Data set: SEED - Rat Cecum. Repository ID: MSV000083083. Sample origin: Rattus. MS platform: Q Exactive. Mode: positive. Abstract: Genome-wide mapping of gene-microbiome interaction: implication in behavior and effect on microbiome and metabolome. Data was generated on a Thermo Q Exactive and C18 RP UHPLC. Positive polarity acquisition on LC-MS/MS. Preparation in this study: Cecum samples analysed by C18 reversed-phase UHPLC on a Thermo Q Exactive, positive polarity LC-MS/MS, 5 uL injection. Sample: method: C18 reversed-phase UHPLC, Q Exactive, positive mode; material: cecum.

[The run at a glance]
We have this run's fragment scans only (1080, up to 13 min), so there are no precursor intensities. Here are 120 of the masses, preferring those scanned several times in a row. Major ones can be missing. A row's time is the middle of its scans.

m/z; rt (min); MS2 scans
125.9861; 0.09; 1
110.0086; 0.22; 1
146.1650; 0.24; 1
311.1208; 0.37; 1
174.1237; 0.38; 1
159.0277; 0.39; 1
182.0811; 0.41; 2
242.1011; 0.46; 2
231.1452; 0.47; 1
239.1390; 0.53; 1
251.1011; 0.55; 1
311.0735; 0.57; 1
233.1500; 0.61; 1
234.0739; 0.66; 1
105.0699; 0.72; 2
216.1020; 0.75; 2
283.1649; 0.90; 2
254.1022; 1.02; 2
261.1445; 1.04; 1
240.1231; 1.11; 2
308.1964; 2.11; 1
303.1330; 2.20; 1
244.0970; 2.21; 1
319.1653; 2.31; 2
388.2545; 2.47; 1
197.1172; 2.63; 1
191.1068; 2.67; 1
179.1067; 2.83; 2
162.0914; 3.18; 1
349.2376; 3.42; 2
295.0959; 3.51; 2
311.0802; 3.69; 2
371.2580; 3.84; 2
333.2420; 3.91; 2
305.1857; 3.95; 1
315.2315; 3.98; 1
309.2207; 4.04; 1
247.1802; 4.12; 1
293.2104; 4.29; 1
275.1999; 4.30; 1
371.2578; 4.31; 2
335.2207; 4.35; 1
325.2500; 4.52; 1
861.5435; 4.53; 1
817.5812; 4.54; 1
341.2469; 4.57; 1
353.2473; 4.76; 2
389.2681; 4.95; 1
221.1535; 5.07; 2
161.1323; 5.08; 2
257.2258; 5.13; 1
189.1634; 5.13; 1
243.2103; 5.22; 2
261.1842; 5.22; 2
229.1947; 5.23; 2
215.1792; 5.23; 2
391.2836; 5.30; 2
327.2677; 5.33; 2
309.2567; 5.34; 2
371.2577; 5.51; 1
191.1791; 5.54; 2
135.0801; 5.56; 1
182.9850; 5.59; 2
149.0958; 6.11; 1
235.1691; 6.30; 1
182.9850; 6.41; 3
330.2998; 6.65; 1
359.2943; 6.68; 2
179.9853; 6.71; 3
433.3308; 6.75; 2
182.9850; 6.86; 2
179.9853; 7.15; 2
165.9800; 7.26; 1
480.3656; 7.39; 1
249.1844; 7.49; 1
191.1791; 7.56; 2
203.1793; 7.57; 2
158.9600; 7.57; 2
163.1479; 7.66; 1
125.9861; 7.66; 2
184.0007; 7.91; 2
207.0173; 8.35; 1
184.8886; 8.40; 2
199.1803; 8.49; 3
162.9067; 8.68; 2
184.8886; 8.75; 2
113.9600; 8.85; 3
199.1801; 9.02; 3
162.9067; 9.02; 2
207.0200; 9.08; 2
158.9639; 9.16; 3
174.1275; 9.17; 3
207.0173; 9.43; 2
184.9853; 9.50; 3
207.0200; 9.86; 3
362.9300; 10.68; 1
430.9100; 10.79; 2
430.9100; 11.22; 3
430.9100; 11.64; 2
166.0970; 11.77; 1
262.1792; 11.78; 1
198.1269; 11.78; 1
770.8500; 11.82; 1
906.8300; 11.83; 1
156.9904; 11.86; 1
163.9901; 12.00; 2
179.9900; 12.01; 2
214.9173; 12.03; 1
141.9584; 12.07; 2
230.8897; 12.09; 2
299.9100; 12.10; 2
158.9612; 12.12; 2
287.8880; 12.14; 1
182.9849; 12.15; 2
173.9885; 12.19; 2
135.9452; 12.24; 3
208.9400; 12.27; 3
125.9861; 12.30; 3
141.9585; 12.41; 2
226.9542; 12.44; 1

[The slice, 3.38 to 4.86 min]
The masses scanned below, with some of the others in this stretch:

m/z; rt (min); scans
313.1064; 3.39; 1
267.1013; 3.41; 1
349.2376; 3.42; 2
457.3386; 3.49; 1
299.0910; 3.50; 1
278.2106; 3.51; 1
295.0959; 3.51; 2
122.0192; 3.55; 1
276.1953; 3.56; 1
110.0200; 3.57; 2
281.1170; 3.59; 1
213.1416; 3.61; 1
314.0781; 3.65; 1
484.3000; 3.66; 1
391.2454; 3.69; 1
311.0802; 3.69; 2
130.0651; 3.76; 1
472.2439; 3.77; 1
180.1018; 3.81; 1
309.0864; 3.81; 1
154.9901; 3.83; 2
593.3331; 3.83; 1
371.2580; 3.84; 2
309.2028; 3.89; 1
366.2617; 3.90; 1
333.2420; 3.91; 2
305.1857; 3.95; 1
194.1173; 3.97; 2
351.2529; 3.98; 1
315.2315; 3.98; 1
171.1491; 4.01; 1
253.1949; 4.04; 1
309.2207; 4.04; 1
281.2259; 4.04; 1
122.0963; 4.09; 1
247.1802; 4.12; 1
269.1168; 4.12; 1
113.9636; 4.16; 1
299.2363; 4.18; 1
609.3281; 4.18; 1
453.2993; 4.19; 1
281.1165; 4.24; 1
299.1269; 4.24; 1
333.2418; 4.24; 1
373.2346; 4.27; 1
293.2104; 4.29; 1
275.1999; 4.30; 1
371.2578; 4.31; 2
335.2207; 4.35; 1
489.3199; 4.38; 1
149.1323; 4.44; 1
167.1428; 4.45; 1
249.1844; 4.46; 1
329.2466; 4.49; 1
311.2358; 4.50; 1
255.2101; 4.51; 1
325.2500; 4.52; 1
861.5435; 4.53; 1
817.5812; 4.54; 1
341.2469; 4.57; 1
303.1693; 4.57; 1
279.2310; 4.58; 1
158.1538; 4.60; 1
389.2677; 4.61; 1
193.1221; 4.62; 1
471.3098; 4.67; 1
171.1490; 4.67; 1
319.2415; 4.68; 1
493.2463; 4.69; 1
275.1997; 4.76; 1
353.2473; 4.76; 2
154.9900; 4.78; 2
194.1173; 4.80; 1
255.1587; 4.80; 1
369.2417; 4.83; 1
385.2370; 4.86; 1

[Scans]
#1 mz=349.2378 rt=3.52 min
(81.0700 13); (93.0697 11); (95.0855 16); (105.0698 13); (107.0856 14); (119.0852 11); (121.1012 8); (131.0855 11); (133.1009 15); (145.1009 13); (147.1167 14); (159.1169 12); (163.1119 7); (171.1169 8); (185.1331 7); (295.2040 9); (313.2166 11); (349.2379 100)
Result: Ion formula C21H33O4+; adduct and structure open. Estimated probability 1.00. Likely class: Steroids and steroid derivatives.
Peak formulas, by exact mass: 349.2379 C21H33O4+ (precursor); 313.2166 C21H29O2+ loss of 2 H2O; 185.1331 C14H17+; 171.1169 C13H15+; 163.1119 C11H15O+; 159.1169 C12H15+; 147.1167 C11H15+; 145.1009 C11H13+; 133.1009 C10H13+; 131.0855 C10H11+; 121.1012 C9H13+; 119.0852 C9H11+; 107.0856 C8H11+; 105.0698 C8H9+; 95.0855 C7H11+; 93.0697 C7H9+; 81.0700 C6H9+

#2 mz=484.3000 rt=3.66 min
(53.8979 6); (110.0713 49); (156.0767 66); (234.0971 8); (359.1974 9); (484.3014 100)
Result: Ion C24H42N3O7+, likely [M+H]+ of C24H41N3O7; structure open. Estimated probability 0.73. Likely class: Carboxylic acids and derivatives. This scan alone may not settle the call.
Peak formulas, by exact mass: 484.3014 C24H42N3O7+ (precursor); 234.0971 C9H16NO6+; 156.0767 C6H10N3O2+; 110.0713 C5H8N3+

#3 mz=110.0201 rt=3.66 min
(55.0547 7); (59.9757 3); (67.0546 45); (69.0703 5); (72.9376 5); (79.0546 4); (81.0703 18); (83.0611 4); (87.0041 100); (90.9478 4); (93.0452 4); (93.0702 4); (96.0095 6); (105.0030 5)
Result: Reads as inorganic or metal-containing ion. This scan alone may not settle the call. Estimated probability 0.90.

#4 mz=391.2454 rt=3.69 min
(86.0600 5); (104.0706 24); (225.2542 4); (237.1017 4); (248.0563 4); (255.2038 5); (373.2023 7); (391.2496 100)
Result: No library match. No formula scored well. Low-mass fragments fit 104.0706 C4H10NO2+, 86.0600 C4H8NO+.

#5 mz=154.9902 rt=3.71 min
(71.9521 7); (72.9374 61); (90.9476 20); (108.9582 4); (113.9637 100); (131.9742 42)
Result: Reads as inorganic or metal-containing ion. Estimated probability 0.80.

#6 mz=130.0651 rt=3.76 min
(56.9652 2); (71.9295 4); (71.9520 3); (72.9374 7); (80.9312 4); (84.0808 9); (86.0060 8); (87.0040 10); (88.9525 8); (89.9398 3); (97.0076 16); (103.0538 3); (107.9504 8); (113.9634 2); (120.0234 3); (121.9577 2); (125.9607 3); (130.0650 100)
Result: Ion formula C9H8N+; adduct and structure open. This ion alone may not settle the call.

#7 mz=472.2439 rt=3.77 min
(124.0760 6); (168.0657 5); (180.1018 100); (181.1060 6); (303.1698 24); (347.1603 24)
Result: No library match. No formula scored well. Low-mass fragments fit 168.0657 C8H10NO3+, 124.0760 C7H10NO+.

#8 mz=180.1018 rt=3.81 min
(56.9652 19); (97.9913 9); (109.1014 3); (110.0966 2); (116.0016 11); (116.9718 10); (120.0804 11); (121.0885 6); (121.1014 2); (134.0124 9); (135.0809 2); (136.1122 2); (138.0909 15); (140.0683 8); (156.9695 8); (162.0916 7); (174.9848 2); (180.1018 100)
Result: Ion formula C10H14NO2+; adduct and structure open.

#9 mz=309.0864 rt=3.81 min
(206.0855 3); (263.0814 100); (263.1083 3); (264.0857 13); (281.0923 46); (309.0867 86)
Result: [M+H]+ of C17H12N2O4, probably Flazin, O=C(O)c1cc2c([nH]c3ccccc32)c(-c2ccc(CO)o2)n1. Estimated probability 0.75.
Peak formulas, by exact mass: 309.0867 C17H13N2O4+ (precursor); 281.0923 C16H13N2O3+ loss of CO; 263.0814 C16H11N2O2+ loss of CH2O2
Possible structures for C17H12N2O4 [M+H]+ (probability): Flazin, O=C(O)c1cc2c([nH]c3ccccc32)c(-c2ccc(CO)o2)n1, p=0.75; other, p=0.25

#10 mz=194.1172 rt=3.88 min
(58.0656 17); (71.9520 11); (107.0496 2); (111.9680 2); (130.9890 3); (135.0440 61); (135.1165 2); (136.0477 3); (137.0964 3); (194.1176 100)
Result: Ion C11H16NO2+, likely [M]+ of C11H16NO2; structure open. Estimated probability 0.80.
Peak formulas, by exact mass: 194.1176 C11H16NO2+ (precursor); 137.0964 C9H13O+ loss of C2H3NO; 135.0440 C8H7O2+ loss of C3H9N; 58.0656 C3H8N+
Possible structures for C11H16NO2 [M]+ (probability): (4-carboxyphenyl)methyl-trimethylazanium, C[N+](C)(C)Cc1ccc(C(=O)O)cc1, p=0.48; (3-carboxyphenyl)methyl-trimethylazanium, C[N+](C)(C)Cc1cccc(C(=O)O)c1, p=0.03; other, p=0.49

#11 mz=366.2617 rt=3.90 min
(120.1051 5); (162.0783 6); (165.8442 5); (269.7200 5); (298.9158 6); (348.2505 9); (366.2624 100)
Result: Tentative composition C19H37NNaO4+. This scan alone may not settle the call.

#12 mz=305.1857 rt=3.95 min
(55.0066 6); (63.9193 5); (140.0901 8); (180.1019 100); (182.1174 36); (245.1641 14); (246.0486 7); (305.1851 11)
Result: Tentative composition C17H25N2O3+. This scan alone may not settle the call. Estimated probability 0.74.
Peak formulas, by exact mass: 305.1851 C17H25N2O3+ (precursor); 245.1641 C15H21N2O+ loss of C2H4O2; 182.1174 C10H16NO2+; 180.1019 C10H14NO2+

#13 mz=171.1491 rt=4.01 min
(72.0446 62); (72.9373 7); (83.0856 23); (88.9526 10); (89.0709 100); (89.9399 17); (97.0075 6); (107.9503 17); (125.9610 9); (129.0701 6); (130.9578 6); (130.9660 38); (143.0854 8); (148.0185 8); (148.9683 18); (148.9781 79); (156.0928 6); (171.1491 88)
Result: [M+H]+ of C9H18N2O; best candidate, uncertain: 3-Cyclohexyl-1,1-dimethylurea, CN(C)C(=O)NC1CCCCC1. Estimated probability 0.59.
Peak formulas, by exact mass: 171.1491 C9H19N2O+ (precursor); 89.0709 C3H9N2O+ loss of C6H10; 83.0856 C6H11+ loss of C3H8N2O; 72.0446 C3H6NO+ loss of C6H13N
Possible structures for C9H18N2O [M+H]+ (probability): 3-Cyclohexyl-1,1-dimethylurea, CN(C)C(=O)NC1CCCCC1, p=0.59; other, p=0.41

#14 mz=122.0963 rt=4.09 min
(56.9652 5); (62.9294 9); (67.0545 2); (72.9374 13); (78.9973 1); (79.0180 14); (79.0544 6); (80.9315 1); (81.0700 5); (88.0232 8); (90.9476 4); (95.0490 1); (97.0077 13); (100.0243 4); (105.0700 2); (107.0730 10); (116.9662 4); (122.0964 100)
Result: Ion formula C8H12N+; adduct and structure open. This scan alone may not settle the call.

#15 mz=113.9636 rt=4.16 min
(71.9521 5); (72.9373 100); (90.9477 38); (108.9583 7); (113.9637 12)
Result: Reads as iron adduct ion (FeC2H4NO+). Estimated probability 0.97.

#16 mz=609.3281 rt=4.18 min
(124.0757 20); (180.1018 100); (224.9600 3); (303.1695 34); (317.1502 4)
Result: Tentative composition C33H45N4O7+. Estimated probability 0.87. Likely class: Tetrapyrroles and derivatives.
Peak formulas, by exact mass: 303.1695 C17H23N2O3+; 180.1018 C10H14NO2+; 124.0757 C7H10NO+

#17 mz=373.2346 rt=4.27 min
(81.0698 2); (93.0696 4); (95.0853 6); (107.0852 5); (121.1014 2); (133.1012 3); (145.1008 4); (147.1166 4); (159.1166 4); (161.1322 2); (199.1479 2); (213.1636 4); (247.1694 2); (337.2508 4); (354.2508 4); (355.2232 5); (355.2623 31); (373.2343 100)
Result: Tentative composition C21H34NaO4+. Estimated probability 0.50.
Peak formulas, by exact mass: 373.2343 C21H34NaO4+ (precursor); 355.2232 C21H32NaO3+ loss of H2O; 247.1694 C16H23O2+; 213.1636 C16H21+; 199.1479 C15H19+; 161.1322 C12H17+; 159.1166 C12H15+; 147.1166 C11H15+; 145.1008 C11H13+; 133.1012 C10H13+; 121.1014 C9H13+; 107.0852 C8H11+; 95.0853 C7H11+; 93.0696 C7H9+; 81.0698 C6H9+
Possible structures for C21H34O4 [M+Na]+ (probability): Tetrahydrocorticosterone, CC12CC(O)C3C(CCC4CC(O)CCC43C)C1CCC2C(=O)CO, p=0.38; other, p=0.62

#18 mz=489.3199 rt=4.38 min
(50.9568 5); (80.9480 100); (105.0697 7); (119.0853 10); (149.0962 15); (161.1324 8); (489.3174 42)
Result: Tentative composition C27H46NaO6+. This scan alone may not settle the call. Much of the strong signal is not assigned to this ion.

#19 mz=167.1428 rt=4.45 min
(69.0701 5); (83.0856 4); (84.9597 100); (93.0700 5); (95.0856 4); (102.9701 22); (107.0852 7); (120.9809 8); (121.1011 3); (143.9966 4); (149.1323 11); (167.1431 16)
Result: Ion formula C11H19O+; adduct and structure open. Much of the strong signal is not assigned to this ion.

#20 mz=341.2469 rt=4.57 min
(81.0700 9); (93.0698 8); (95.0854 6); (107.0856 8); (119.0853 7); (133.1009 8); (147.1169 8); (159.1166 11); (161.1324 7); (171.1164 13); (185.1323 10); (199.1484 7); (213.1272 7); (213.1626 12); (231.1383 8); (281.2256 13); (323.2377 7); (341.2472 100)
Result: Ion C23H33O2+, likely [M+H-2H2O]+ of C23H36O4; structure open. Estimated probability 0.85. Likely class: Steroids and steroid derivatives.
Peak formulas, by exact mass: 341.2472 C23H33O2+ (precursor); 323.2377 C23H31O+ loss of H2O; 281.2256 C21H29+ loss of C2H4O2; 231.1383 C15H19O2+; 213.1272 C15H17O+; 199.1484 C15H19+; 185.1323 C14H17+; 171.1164 C13H15+; 161.1324 C12H17+; 159.1166 C12H15+; 147.1169 C11H15+; 133.1009 C10H13+; 119.0853 C9H11+; 107.0856 C8H11+; 95.0854 C7H11+; 93.0698 C7H9+; 81.0700 C6H9+
Possible structures for C23H36O4 [M+H-2H2O]+ (probability): CC(CC(=O)O)C1CCC2C3C=CC4CC(O)CCC4(C)C3CC(O)C12C, p=0.08; CC(CC(=O)O)C1C=CC2C3C(O)CC4CC(O)CCC4(C)C3CCC12C (in silico), p=0.03; other, p=0.89

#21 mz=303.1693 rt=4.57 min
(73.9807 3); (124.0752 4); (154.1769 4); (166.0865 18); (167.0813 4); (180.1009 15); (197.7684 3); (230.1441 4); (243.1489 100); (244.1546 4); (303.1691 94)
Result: Tentatively CCC1=C(C)C(=O)NC1=Cc1[nH]c(C)c(CCC(=O)O)c1C or a related isomer (C17H22N2O3, [M+H]+). Estimated probability 0.51. Likely class: Tetrapyrroles and derivatives.
Peak formulas, by exact mass: 303.1691 C17H23N2O3+ (precursor); 243.1489 C15H19N2O+ loss of C2H4O2; 180.1009 C10H14NO2+; 166.0865 C9H12NO2+
Possible structures for C17H22N2O3 [M+H]+ (probability): CCC1=C(C)C(=O)NC1=Cc1[nH]c(C)c(CCC(=O)O)c1C, p=0.29; CCC1=C(CC)C(=Cc2[nH]cc(CCC(=O)O)c2C)NC1=O, p=0.05; CCC1=C(C)C(=O)NC1=Cc1cc(C)c(CCCC(=O)O)[nH]1, p=0.04; other, p=0.62

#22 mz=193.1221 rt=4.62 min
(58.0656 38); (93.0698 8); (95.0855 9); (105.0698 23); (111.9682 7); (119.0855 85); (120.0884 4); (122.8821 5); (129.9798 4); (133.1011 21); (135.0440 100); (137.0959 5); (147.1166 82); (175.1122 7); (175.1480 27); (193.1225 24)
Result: Ion C12H17O2+, likely [M+H]+ of C12H16O2; structure open. Estimated probability 0.87.
Peak formulas, by exact mass: 193.1225 C12H17O2+ (precursor); 175.1122 C12H15O+ loss of H2O; 147.1166 C11H15+ loss of CH2O2; 137.0959 C9H13O+ loss of C3H4O; 135.0440 C8H7O2+ loss of C4H10; 133.1011 C10H13+ loss of C2H4O2; 119.0855 C9H11+ loss of C3H6O2; 105.0698 C8H9+ loss of C4H8O2; 95.0855 C7H11+ loss of C5H6O2; 93.0698 C7H9+

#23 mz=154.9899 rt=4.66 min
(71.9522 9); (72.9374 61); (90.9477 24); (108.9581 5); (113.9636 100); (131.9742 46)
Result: Reads as inorganic or metal-containing ion. Estimated probability 0.80.

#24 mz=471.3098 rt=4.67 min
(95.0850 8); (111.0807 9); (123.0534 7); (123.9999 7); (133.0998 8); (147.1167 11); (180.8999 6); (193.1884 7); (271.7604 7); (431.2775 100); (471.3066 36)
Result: Tentative composition C29H43O5+. Estimated probability 0.50.
Peak formulas, by exact mass: 471.3066 C29H43O5+ (precursor); 431.2775 C26H39O5+ loss of C3H4; 147.1167 C11H15+; 111.0807 C7H11O+; 95.0850 C7H11+

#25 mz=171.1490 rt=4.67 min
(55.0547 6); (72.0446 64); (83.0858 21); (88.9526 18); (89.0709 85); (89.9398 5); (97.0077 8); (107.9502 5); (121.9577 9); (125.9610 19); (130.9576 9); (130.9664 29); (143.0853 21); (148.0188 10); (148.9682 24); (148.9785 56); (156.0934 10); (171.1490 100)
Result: Ion C9H19N2O+, likely [M+H]+ of C9H18N2O; structure open.

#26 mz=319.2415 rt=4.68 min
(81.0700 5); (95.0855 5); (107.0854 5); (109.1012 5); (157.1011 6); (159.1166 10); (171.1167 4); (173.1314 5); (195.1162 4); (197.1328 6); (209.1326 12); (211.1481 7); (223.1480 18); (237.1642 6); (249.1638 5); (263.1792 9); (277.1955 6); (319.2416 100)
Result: Tentative composition C24H31+. Estimated probability 0.77.
Peak formulas, by exact mass: 319.2416 C24H31+ (precursor); 277.1955 C21H25+ loss of C3H6; 263.1792 C20H23+ loss of C4H8; 249.1638 C19H21+ loss of C5H10; 237.1642 C18H21+ loss of C6H10; 223.1480 C17H19+ loss of C7H12; 211.1481 C16H19+; 209.1326 C16H17+; 197.1328 C15H17+; 195.1162 C15H15+; 171.1167 C13H15+; 159.1166 C12H15+; 157.1011 C12H13+; 109.1012 C8H13+; 107.0854 C8H11+; 95.0855 C7H11+; 81.0700 C6H9+

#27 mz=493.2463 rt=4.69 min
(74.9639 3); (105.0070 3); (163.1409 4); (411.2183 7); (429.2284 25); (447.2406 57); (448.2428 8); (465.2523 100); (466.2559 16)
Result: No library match. No formula scored well. Losses from the precursor: CO to 465.2523, CH2O2 to 447.2406.

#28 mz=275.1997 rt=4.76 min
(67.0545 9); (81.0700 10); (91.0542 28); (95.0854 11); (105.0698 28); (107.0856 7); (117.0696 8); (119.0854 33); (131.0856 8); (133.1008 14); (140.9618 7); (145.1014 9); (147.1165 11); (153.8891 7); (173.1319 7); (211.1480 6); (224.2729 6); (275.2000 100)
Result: Ion formula C18H27O2+; adduct and structure open. This scan alone may not settle the call. Estimated probability 0.96.
Peak formulas, by exact mass: 275.2000 C18H27O2+ (precursor); 211.1480 C16H19+; 173.1319 C13H17+; 147.1165 C11H15+; 145.1014 C11H13+; 133.1008 C10H13+; 131.0856 C10H11+; 119.0854 C9H11+; 117.0696 C9H9+; 107.0856 C8H11+; 105.0698 C8H9+; 95.0854 C7H11+; 91.0542 C7H7+; 81.0700 C6H9+; 67.0545 C5H7+

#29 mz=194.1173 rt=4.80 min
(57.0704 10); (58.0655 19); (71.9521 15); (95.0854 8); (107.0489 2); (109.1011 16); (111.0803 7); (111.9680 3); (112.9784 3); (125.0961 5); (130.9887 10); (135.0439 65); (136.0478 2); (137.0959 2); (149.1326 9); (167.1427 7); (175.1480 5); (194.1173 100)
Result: Ion C11H16NO2+, likely [M]+ of C11H16NO2; structure open. Estimated probability 0.81.
Peak formulas, by exact mass: 194.1173 C11H16NO2+ (precursor); 135.0439 C8H7O2+ loss of C3H9N; 125.0961 C8H13O+ loss of C3H3NO; 111.0803 C7H11O+ loss of C4H5NO; 109.1011 C8H13+ loss of C3H3NO2; 95.0854 C7H11+ loss of C4H5NO2; 58.0655 C3H8N+; 57.0704 C4H9+
Possible structures for C11H16NO2 [M]+ (probability): (4-carboxyphenyl)methyl-trimethylazanium, C[N+](C)(C)Cc1ccc(C(=O)O)cc1, p=0.46; other, p=0.54

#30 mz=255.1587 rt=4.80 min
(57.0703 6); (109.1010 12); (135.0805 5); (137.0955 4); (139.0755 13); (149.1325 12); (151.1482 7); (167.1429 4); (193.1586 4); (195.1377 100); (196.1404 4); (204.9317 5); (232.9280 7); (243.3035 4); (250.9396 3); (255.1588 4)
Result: Ion C14H23O4+, likely [M+H]+ of C14H22O4; structure open. Estimated probability 0.89.
Peak formulas, by exact mass: 255.1588 C14H23O4+ (precursor); 195.1377 C12H19O2+ loss of C2H4O2; 193.1586 C13H21O+ loss of CH2O3; 167.1429 C11H19O+ loss of C3H4O3; 151.1482 C11H19+; 149.1325 C11H17+; 139.0755 C8H11O2+; 135.0805 C9H11O+; 109.1010 C8H13+; 57.0703 C4H9+

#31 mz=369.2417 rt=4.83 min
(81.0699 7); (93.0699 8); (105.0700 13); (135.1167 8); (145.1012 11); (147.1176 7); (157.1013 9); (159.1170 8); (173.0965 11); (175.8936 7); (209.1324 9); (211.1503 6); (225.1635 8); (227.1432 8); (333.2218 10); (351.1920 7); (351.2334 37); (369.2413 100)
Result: Ion formula C24H33O3+; adduct and structure open. Estimated probability 0.99. Likely class: Steroids and steroid derivatives.
Peak formulas, by exact mass: 369.2413 C24H33O3+ (precursor); 333.2218 C24H29O+ loss of 2 H2O; 227.1432 C16H19O+; 225.1635 C17H21+; 209.1324 C16H17+; 173.0965 C12H13O+; 159.1170 C12H15+; 157.1013 C12H13+; 147.1176 C11H15+; 145.1012 C11H13+; 135.1167 C10H15+; 105.0700 C8H9+; 93.0699 C7H9+; 81.0699 C6H9+
Possible structures for C24H36O5 [M+H-2H2O]+ (probability): 6,7-diketolithocholic acid, CC(CCC(=O)O)C1CCC2C3C(=O)C(=O)C4CC(O)CCC4(C)C3CCC12C, p=0.19; 2beta,3beta-Dihydroxy-6-oxo-5alpha-chol-7-en-24-oic acid, CC(CCC(=O)O)C1CCC2C3=CC(=O)C4CC(O)C(O)CC4(C)C3CCC21C, p=0.07; 7alpha,12alpha-dihydroxy-3-oxochol-4-en-24-oate, CC(CCC(=O)O)C1CCC2C3C(O)CC4=CC(=O)CCC4(C)C3CC(O)C12C, p=0.06; 3alpha,12alpha-Dihydroxy-6-oxo-5beta-chol-7-en-24-oic Acid, CC(CCC(=O)O)C1CCC2C3=CC(=O)C4CC(O)CCC4(C)C3CC(O)C21C, p=0.04; 3alpha-Hydroxy-1,7-dioxo-5beta-cholan-24-oic Acid, CC(CCC(=O)O)C1CCC2C3C(=O)CC4CC(O)CC(=O)C4(C)C3CCC12C, p=0.04; other, p=0.60

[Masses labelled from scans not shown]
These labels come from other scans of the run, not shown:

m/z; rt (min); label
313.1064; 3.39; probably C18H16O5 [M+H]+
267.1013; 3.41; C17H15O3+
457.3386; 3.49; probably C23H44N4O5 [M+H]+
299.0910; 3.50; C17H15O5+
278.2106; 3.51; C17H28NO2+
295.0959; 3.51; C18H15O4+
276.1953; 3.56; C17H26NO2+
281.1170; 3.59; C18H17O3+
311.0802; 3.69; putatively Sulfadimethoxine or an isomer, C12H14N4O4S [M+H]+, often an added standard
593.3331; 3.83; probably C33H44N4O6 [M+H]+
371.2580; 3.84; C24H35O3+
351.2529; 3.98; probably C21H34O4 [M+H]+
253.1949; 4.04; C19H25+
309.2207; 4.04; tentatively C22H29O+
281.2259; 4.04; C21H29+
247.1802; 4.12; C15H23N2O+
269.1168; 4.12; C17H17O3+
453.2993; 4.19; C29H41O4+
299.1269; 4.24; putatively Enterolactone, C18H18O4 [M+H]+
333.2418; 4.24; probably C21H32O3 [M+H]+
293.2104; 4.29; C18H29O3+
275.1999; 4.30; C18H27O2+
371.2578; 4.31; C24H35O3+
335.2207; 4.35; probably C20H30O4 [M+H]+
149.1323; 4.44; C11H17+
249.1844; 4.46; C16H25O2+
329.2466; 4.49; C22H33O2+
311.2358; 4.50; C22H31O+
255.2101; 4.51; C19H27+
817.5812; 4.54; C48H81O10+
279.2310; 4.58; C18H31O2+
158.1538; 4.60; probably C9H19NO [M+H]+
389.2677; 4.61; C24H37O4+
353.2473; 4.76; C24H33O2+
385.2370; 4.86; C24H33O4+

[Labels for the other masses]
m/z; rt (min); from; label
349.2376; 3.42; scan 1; C21H33O4+
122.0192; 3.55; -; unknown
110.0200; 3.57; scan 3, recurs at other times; probably an inorganic or metal-containing ion (perhaps background, or a peak's tail)
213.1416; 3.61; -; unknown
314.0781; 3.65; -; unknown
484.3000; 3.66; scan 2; probably C24H41N3O7 [M+H]+
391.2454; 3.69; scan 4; unknown
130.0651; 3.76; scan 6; probably C9H8N+
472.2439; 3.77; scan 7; unknown
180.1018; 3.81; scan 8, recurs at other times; probably C10H14NO2+ (perhaps background, or a peak's tail)
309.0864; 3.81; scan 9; likely Flazin, C17H12N2O4 [M+H]+
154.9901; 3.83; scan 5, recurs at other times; probably an inorganic or metal-containing ion (perhaps background, or a peak's tail)
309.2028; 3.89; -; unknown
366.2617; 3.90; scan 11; tentatively C19H37NNaO4+
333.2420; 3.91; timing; probably [M+H-H2O]+ of the molecule that gives 351.2529 (C21H34O4)
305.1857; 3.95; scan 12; tentatively C17H25N2O3+
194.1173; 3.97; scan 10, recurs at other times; probably C11H16NO2 [M]+ (perhaps background, or a peak's tail)
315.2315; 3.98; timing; probably [M+H-2H2O]+ of the molecule that gives 351.2529 (C21H34O4)
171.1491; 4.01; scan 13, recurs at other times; tentatively 3-Cyclohexyl-1,1-dimethylurea, C9H18N2O [M+H]+ (perhaps background, or a peak's tail)
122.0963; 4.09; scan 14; probably C8H12N+
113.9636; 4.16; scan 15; probably an iron adduct ion
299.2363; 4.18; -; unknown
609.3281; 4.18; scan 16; tentatively C33H45N4O7+
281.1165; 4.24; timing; probably [M+H-H2O]+ of the molecule that gives 299.1269 (putatively Enterolactone)
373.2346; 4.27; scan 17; tentatively C21H34NaO4+
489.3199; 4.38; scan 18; tentatively C27H46NaO6+ (the spectrum may be mixed)
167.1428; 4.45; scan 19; probably C11H19O+ (the spectrum may be mixed)
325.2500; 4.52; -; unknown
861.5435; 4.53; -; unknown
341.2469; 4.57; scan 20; probably C23H36O4 [M+H-2H2O]+
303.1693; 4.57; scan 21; tentatively CCC1=C(C)C(=O)NC1=Cc1[nH]c(C)c(CCC(=O)O)c1C or an isomer, C17H22N2O3 [M+H]+
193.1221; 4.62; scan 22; probably C12H16O2 [M+H]+
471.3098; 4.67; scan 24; tentatively C29H43O5+
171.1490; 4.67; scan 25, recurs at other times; probably C9H18N2O [M+H]+ (perhaps background, or a peak's tail)
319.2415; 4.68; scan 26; tentatively C24H31+
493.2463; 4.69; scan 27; unknown
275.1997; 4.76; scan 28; probably C18H27O2+
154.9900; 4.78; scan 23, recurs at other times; probably an inorganic or metal-containing ion (perhaps background, or a peak's tail)
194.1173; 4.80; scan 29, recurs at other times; probably C11H16NO2 [M]+ (perhaps background, or a peak's tail)
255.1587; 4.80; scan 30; probably C14H22O4 [M+H]+
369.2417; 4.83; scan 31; C24H33O3+

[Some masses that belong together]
- At 3.98 min, 3 masses probably come from one molecule, C21H34O4: 351.2529 [M+H]+, 333.2420 [M+H-H2O]+ and 315.2315 [M+H-2H2O]+.
- At 4.24 min, 2 masses probably come from one molecule, putatively Enterolactone (C18H18O4): 299.1269 [M+H]+ and 281.1165 [M+H-H2O]+.